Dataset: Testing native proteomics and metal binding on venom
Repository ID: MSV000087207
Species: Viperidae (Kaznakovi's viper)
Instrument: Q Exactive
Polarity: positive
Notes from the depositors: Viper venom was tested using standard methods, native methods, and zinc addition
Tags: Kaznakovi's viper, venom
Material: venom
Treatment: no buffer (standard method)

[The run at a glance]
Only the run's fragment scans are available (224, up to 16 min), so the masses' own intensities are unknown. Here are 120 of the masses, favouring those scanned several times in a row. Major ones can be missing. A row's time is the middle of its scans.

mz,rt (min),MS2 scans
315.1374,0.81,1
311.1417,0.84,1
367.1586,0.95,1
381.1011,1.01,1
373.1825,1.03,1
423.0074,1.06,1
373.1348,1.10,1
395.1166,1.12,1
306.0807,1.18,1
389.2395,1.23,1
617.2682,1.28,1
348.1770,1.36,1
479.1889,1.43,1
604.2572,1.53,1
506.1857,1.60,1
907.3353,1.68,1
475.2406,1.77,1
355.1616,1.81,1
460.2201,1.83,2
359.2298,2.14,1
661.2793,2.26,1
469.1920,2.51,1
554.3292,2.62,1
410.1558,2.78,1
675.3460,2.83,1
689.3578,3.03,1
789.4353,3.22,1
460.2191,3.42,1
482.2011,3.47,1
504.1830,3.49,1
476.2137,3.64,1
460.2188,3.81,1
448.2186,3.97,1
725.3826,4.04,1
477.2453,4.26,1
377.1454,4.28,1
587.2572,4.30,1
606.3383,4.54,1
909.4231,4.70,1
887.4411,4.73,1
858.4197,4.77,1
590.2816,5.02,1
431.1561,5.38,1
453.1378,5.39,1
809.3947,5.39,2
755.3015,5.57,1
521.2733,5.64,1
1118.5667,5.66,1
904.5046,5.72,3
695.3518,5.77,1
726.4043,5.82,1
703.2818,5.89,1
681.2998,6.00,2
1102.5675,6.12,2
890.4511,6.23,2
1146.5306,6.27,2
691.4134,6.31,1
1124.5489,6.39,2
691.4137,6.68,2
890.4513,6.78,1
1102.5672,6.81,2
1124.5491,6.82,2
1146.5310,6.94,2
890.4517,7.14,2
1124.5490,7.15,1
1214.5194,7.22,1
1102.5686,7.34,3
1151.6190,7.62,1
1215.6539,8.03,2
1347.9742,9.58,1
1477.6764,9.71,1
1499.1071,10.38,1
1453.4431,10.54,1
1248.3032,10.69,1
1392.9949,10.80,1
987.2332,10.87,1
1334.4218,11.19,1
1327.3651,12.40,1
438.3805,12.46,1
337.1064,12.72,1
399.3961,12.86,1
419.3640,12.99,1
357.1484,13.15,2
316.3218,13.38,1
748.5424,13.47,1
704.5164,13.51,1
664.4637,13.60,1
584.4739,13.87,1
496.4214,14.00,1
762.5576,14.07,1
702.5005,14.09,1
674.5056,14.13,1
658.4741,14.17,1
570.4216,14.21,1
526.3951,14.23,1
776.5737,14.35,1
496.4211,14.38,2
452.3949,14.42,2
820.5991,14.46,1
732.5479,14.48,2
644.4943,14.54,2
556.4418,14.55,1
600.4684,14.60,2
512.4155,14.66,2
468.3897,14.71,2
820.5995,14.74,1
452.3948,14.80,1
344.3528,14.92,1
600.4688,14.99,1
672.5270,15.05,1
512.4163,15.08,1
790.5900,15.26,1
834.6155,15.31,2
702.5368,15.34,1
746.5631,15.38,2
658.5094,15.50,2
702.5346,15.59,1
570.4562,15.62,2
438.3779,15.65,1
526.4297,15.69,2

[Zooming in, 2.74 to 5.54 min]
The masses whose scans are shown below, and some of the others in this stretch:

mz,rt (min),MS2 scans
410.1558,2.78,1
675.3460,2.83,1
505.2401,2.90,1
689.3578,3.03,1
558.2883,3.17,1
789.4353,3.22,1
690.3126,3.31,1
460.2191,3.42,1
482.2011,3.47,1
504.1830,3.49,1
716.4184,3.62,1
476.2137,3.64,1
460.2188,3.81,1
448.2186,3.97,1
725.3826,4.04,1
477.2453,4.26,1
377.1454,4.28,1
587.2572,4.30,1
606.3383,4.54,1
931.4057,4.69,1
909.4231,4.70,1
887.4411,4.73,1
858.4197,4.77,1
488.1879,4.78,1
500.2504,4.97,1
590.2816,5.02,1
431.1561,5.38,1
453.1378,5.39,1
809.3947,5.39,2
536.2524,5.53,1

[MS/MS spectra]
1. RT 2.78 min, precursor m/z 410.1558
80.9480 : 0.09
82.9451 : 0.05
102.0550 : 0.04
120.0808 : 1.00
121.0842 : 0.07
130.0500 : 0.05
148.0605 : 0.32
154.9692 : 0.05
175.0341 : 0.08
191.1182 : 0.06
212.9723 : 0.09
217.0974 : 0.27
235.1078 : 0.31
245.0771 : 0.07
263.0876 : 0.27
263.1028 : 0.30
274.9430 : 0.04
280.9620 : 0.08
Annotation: Likely Phe-Asp-Glu, NC(Cc1ccccc1)C(=O)NC(CC(=O)O)C(=O)NC(CCC(=O)O)C(=O)O or a close isomer (C18H23N3O8, [M+H]+). Likely class: Polypeptides.
Fragment ions: 120.0808 C8H10N+; 130.0500 C5H8NO3+; 148.0605 C5H10NO4+; 175.0341 C5H7N2O5+; 191.1182 C11H15N2O+; 217.0974 C12H13N2O2+; 235.1078 C12H15N2O3+; 245.0771 C9H13N2O6+; 263.0876 C9H15N2O7+; 263.1028 C13H15N2O4+

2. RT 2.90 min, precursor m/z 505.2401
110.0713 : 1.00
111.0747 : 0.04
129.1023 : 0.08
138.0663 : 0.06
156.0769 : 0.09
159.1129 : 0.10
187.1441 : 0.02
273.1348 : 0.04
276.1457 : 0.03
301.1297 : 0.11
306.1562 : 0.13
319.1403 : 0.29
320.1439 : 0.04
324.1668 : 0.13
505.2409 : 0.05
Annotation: C23H33N6O7+; most likely C23H32N6O7 as [M+H]+. No structure assigned. Likely class: Polypeptides.
Ranked candidates for C23H32N6O7 [M+H]+: 0.18 CC(C)C(NC(=O)C(N)CO)C(=O)NC(Cc1cnc[nH]1)C(=O)NC(Cc1ccc(O)cc1)C(=O)O (in silico); 0.82 something else
Fragment ions: 110.0713 C5H8N3+; 129.1023 C6H13N2O+; 138.0663 C6H8N3O+; 156.0769 C6H10N3O2+; 159.1129 C7H15N2O2+; 319.1403 C15H19N4O4+; 324.1668 C14H22N5O4+; 505.2409 precursor

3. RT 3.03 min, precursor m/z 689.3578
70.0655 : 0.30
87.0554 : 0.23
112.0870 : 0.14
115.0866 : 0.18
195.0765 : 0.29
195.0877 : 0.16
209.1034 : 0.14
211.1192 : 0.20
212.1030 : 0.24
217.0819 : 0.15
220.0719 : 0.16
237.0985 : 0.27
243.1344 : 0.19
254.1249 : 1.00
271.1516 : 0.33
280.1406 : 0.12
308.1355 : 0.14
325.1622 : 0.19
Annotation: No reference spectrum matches. No confident formula. By mass alone: 115.0866 C5H11N2O+, 87.0554 C3H7N2O+, 70.0655 C4H8N+.

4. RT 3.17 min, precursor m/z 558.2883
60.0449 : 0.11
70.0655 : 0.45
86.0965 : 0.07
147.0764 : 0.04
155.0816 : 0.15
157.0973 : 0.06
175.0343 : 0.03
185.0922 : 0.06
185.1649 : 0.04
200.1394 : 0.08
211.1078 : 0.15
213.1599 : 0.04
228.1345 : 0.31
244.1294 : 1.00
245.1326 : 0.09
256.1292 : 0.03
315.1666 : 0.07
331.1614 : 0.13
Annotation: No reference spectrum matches. No confident formula. By mass alone: 86.0965 C5H12N+, 70.0655 C4H8N+, 60.0449 C2H6NO+.

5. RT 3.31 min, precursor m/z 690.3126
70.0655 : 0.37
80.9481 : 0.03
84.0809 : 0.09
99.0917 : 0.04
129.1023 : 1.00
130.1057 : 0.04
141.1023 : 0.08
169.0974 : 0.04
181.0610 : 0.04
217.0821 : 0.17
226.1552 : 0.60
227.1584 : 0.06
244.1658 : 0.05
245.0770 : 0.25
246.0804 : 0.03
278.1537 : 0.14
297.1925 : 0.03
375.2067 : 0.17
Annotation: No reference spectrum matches. No confident formula. By mass alone: 84.0809 C5H10N+, 70.0655 C4H8N+.

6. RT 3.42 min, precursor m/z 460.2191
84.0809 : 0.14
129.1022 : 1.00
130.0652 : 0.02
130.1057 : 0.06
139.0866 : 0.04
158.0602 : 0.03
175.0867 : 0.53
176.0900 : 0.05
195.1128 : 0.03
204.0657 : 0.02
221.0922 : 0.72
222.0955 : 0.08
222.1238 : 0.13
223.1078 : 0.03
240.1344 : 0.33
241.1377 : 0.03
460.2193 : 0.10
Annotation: Composition C22H30N5O6+; not identified further. Likely class: Carboxylic acids and derivatives.
Fragment ions: 84.0809 C5H10N+; 129.1022 C6H13N2O+; 175.0867 C10H11N2O+; 221.0922 C11H13N2O3+; 222.1238 C11H16N3O2+; 240.1344 C11H18N3O3+; 460.2193 precursor

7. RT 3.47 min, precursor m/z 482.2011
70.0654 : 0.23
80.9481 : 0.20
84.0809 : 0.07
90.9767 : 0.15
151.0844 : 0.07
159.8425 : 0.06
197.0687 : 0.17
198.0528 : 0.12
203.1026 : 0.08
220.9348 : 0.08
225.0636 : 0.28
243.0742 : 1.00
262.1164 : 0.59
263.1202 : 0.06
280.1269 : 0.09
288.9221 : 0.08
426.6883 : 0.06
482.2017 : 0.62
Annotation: C22H29N5NaO6+; most likely C22H29N5O6 as [M+Na]+. No structure assigned. Likely class: Carboxylic acids and derivatives.
Ranked candidates for C22H29N5O6 [M+Na]+: 0.22 NCCCCC(NC(=O)C1CCC(=O)N1)C(=O)NC(Cc1c[nH]c2ccc(O)cc12)C(=O)O (in silico); 0.78 something else
Fragment ions: 70.0654 C4H8N+; 84.0809 C5H10N+; 482.2017 precursor

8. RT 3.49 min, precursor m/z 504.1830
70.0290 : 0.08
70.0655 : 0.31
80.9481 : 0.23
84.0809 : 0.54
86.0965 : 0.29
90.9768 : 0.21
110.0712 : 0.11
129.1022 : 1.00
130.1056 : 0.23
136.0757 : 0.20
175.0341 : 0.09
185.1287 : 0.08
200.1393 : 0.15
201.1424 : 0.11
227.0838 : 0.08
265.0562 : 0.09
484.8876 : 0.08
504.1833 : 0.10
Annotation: Elutes with scan 7, and the two masses fit one molecule, C22H29N5O6, as [M+Na]+ there and [M+2Na-H]+ here. Going by this scan only: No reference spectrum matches. No confident formula. By mass alone: 86.0965 C5H12N+, 84.0809 C5H10N+, 70.0655 C4H8N+, 70.0290 C3H4NO+.

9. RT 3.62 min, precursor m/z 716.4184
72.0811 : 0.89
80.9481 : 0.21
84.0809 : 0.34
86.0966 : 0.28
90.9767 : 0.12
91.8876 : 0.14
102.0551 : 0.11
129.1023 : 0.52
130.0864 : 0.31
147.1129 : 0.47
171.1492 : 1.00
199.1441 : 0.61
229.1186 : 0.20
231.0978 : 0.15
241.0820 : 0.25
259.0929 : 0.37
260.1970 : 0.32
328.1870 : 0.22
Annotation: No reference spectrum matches. No confident formula. By mass alone: 102.0551 C4H8NO2+, 86.0966 C5H12N+, 84.0809 C5H10N+, 72.0811 C4H10N+.

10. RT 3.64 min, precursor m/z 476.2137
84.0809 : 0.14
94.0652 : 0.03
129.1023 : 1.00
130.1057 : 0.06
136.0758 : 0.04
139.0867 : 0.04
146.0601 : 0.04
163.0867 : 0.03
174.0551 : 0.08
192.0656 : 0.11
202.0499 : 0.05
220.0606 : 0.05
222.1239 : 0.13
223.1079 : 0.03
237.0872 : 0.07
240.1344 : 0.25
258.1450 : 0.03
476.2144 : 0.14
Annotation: Tentative composition C22H30N5O7+.
Fragment ions: 84.0809 C5H10N+; 129.1023 C6H13N2O+; 136.0758 C8H10NO+; 146.0601 C9H8NO+; 174.0551 C10H8NO2+; 192.0656 C10H10NO3+; 202.0499 C11H8NO3+; 222.1239 C11H16N3O2+; 237.0872 C11H13N2O4+; 240.1344 C11H18N3O3+; 476.2144 precursor

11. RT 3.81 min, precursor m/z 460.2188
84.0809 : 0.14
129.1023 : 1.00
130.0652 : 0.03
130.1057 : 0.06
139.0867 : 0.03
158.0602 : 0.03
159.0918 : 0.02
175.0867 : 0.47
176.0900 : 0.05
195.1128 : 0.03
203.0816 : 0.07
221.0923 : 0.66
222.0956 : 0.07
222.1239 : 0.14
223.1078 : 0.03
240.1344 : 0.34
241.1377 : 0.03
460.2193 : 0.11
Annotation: Composition C22H30N5O6+; not identified further. Likely class: Carboxylic acids and derivatives.
Fragment ions: 84.0809 C5H10N+; 129.1023 C6H13N2O+; 175.0867 C10H11N2O+; 203.0816 C11H11N2O2+; 221.0923 C11H13N2O3+; 222.1239 C11H16N3O2+; 240.1344 C11H18N3O3+; 460.2193 precursor

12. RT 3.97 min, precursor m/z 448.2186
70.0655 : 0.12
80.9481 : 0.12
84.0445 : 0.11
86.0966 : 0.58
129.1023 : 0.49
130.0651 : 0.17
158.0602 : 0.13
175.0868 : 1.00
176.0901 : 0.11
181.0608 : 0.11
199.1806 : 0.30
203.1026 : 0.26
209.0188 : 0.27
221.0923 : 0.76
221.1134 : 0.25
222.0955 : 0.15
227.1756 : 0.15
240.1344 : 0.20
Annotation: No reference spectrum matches. No confident formula. By mass alone: 86.0966 C5H12N+, 70.0655 C4H8N+.

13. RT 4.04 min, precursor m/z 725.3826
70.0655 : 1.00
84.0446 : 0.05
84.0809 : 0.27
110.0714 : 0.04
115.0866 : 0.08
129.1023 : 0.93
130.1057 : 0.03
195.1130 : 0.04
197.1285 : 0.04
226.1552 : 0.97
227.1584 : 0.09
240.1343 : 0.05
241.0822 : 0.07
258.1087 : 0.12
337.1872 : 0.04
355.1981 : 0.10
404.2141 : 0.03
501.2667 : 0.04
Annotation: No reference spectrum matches. No confident formula. By mass alone: 115.0866 C5H11N2O+, 84.0809 C5H10N+, 70.0655 C4H8N+.

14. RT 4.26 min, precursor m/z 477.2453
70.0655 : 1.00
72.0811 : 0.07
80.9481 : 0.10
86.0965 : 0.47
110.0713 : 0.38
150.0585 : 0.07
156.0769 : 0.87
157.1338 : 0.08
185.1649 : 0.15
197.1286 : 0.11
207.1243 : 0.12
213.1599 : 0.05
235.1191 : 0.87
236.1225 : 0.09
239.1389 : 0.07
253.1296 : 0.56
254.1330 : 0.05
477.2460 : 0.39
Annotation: C22H33N6O6+; most likely C22H32N6O6 as [M+H]+. No structure assigned. Likely class: Polypeptides.
Fragment ions: 70.0655 C4H8N+; 72.0811 C4H10N+; 86.0965 C5H12N+; 110.0713 C5H8N3+; 156.0769 C6H10N3O2+; 157.1338 C8H17N2O+; 185.1649 C10H21N2O+; 197.1286 C10H17N2O2+; 213.1599 C11H21N2O2+; 239.1389 C12H19N2O3+; 253.1296 C11H17N4O3+; 477.2460 precursor

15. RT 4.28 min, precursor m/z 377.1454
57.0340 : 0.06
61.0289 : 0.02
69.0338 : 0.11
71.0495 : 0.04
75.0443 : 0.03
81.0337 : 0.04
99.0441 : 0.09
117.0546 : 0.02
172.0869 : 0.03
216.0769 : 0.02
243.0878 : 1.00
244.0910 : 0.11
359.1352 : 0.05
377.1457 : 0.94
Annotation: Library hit: Riboflavin; C17H20N4O6; [M+H]+; Cc1cc2nc3c(=O)[nH]c(=O)nc-3n(CC(O)C(O)C(O)CO)c2cc1C. (Pteridines and derivatives).
Fragment ions: 57.0340 C3H5O+; 61.0289 C2H5O2+; 69.0338 C4H5O+; 71.0495 C4H7O+; 75.0443 C3H7O2+; 81.0337 C5H5O+; 99.0441 C5H7O2+; 117.0546 C5H9O3+; 172.0869 C10H10N3+; 216.0769 C11H10N3O2+; 359.1352 C17H19N4O5+; 377.1457 precursor

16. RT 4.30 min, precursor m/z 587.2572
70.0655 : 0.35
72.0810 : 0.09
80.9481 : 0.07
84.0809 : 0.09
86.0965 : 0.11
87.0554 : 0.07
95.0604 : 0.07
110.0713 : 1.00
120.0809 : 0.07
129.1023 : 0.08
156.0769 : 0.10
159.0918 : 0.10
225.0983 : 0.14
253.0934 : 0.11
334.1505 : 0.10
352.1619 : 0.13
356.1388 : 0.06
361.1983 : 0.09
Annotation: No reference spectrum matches. No confident formula. By mass alone: 87.0554 C3H7N2O+, 86.0965 C5H12N+, 84.0809 C5H10N+, 72.0810 C4H10N+, 70.0655 C4H8N+.

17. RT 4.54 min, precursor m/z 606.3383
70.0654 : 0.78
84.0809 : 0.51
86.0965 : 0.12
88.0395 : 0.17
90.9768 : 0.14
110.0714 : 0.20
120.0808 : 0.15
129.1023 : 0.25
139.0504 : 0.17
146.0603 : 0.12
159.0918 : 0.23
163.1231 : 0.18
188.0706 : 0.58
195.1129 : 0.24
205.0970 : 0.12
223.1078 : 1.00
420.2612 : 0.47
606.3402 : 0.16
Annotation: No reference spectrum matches. No confident formula. By mass alone: 88.0395 C3H6NO2+, 86.0965 C5H12N+, 84.0809 C5H10N+, 70.0654 C4H8N+.

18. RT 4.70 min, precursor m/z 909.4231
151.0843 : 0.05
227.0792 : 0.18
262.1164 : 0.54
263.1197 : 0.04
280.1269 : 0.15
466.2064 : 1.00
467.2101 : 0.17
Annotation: Composition C44H58N10NaO10+; not identified further. Likely class: Carboxylic acids and derivatives.

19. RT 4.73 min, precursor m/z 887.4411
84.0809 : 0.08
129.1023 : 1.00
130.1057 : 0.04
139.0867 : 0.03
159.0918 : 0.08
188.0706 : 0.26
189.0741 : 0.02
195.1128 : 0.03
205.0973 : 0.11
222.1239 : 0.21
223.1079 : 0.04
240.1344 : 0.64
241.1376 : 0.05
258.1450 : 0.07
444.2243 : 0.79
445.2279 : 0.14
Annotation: Composition C44H59N10O10+; not identified further. Likely class: Carboxylic acids and derivatives.
Fragment ions: 84.0809 C5H10N+; 129.1023 C6H13N2O+; 159.0918 C10H11N2+; 188.0706 C11H10NO2+; 205.0973 C11H13N2O2+

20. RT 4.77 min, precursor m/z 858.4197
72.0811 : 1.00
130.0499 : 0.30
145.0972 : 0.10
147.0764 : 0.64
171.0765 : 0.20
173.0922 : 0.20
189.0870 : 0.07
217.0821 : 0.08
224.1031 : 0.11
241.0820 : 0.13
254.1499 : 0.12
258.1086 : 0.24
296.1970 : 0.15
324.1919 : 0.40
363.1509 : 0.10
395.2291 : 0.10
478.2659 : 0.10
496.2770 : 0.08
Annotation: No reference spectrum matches. No confident formula. By mass alone: 72.0811 C4H10N+.

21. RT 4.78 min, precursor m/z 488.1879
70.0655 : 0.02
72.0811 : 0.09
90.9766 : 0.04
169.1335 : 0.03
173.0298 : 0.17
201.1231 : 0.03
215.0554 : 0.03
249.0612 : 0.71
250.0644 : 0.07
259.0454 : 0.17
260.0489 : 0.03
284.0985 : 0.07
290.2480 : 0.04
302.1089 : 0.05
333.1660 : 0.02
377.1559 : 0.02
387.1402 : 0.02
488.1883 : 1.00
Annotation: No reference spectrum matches. Tentative formulas, best first: C20H30N3O11+ 0.09. By mass alone: 72.0811 C4H10N+.

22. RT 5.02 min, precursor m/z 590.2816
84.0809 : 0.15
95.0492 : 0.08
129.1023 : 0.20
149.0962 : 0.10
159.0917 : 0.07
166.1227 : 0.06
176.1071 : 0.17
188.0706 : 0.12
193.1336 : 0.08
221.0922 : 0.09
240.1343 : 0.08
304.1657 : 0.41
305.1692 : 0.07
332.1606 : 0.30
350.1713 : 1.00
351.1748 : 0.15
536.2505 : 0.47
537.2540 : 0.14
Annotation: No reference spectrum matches. No confident formula. Losses from the precursor: 3 H2O to 536.2505. By mass alone: 84.0809 C5H10N+.

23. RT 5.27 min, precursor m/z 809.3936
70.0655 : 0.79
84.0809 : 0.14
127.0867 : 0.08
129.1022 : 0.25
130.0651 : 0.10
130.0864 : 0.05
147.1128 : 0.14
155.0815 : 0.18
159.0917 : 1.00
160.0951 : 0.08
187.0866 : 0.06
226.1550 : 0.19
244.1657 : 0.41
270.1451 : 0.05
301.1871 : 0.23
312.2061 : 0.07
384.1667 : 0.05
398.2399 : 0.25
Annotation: Composition C38H53N10O10+; not identified further. Likely class: Peptidomimetics.
Fragment ions: 70.0655 C4H8N+; 84.0809 C5H10N+; 127.0867 C6H11N2O+; 129.1022 C6H13N2O+; 130.0651 C9H8N+; 130.0864 C6H12NO2+; 147.1128 C6H15N2O2+; 155.0815 C7H11N2O2+; 159.0917 C10H11N2+; 187.0866 C11H11N2O+

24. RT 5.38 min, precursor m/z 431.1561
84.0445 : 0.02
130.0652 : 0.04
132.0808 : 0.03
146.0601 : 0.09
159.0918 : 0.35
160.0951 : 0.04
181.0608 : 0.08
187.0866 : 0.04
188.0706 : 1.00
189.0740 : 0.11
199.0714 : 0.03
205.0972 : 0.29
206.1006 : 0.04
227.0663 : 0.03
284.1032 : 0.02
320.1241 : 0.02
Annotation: C20H23N4O7+; most likely C20H22N4O7 as [M+H]+. No structure assigned. Likely class: Carboxylic acids and derivatives.
Ranked candidates: 0.18 O=C(O)CC(NC(=O)C1CCC(=O)N1)C(=O)NC(Cc1c[nH]c2ccccc12)C(=O)O as [M+H]+ (in silico); 0.06 NC(CCC(=O)O)C(=O)NC(CC(=O)O)C(=O)NC(Cc1c[nH]c2ccccc12)C(=O)O as [M+H-H2O]+; 0.76 something else
Fragment ions: 146.0601 C9H8NO+; 159.0918 C10H11N2+; 181.0608 C8H9N2O3+; 187.0866 C11H11N2O+; 188.0706 C11H10NO2+; 205.0972 C11H13N2O2+

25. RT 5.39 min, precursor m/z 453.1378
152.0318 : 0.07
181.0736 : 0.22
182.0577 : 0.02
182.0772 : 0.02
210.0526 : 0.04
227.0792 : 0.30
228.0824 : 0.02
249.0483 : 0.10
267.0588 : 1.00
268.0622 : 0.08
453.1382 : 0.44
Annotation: Elutes with scan 24, and the two masses fit one molecule, C20H22N4O7, as [M+H]+ there and [M+Na]+ here. The ion is then C20H22N4NaO7+.

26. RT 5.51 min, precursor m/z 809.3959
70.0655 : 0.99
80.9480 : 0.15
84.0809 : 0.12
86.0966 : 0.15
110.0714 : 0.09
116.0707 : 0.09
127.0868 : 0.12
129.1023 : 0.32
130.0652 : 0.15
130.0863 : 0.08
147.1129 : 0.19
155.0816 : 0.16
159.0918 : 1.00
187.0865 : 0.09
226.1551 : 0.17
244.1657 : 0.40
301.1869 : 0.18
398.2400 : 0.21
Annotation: C38H53N10O10+; most likely C38H52N10O10 as [M+H]+. No structure assigned. Likely class: Peptidomimetics.
Ranked candidates for C38H52N10O10 [M+H]+: 0.13 NCCCCC(NC(=O)C1CCCN1C(=O)CNC(=O)C1CCCN1C(=O)C(Cc1c[nH]c2ccccc12)NC(=O)C(CC(N)=O)NC(=O)C1CCC(=O)N1)C(=O)O (in silico); 0.87 something else
Fragment ions: 70.0655 C4H8N+; 84.0809 C5H10N+; 86.0966 C5H12N+; 110.0714 C5H8N3+; 116.0707 C5H10NO2+; 127.0868 C6H11N2O+; 129.1023 C6H13N2O+; 130.0652 C9H8N+; 130.0863 C6H12NO2+; 147.1129 C6H15N2O2+; 155.0816 C7H11N2O2+; 159.0918 C10H11N2+; 187.0865 C11H11N2O+

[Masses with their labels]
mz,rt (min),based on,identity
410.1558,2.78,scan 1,"likely Phe-Asp-Glu or an isomer, C18H23N3O8 [M+H]+"
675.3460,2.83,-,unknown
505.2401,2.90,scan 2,probably C23H32N6O7 [M+H]+
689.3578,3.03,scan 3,unknown
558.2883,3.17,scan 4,unknown
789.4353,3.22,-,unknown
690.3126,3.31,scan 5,unknown
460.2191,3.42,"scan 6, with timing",probably [M+H]+ of the molecule that gives 482.2011 (C22H29N5O6)
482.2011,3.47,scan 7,probably C22H29N5O6 [M+Na]+
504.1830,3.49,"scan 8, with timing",probably [M+2Na-H]+ of the molecule that gives 482.2011 (C22H29N5O6)
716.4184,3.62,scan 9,unknown
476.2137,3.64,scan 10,tentatively C22H30N5O7+
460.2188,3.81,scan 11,C22H30N5O6+
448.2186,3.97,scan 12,unknown
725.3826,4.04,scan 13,unknown
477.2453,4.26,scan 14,probably C22H32N6O6 [M+H]+
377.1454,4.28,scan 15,"putatively Riboflavin, C17H20N4O6 [M+H]+"
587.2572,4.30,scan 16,unknown
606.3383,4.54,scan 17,unknown
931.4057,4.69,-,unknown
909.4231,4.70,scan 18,C44H58N10NaO10+
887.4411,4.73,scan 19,C44H59N10O10+
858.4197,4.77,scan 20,unknown
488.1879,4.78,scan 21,unknown
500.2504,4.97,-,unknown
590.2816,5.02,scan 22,unknown
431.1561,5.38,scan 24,probably C20H22N4O7 [M+H]+
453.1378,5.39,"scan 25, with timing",probably [M+Na]+ of the molecule that gives 431.1561 (C20H22N4O7)
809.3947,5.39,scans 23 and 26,probably C38H52N10O10 [M+H]+
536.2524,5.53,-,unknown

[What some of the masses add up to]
- At 3.47 min, 3 masses probably come from one molecule, C22H29N5O6: 482.2011 [M+Na]+, 460.2191 [M+H]+ and 504.1830 [M+2Na-H]+.
- At 5.38 min, 2 masses probably come from one molecule, C20H22N4O7: 431.1561 [M+H]+ and 453.1378 [M+Na]+.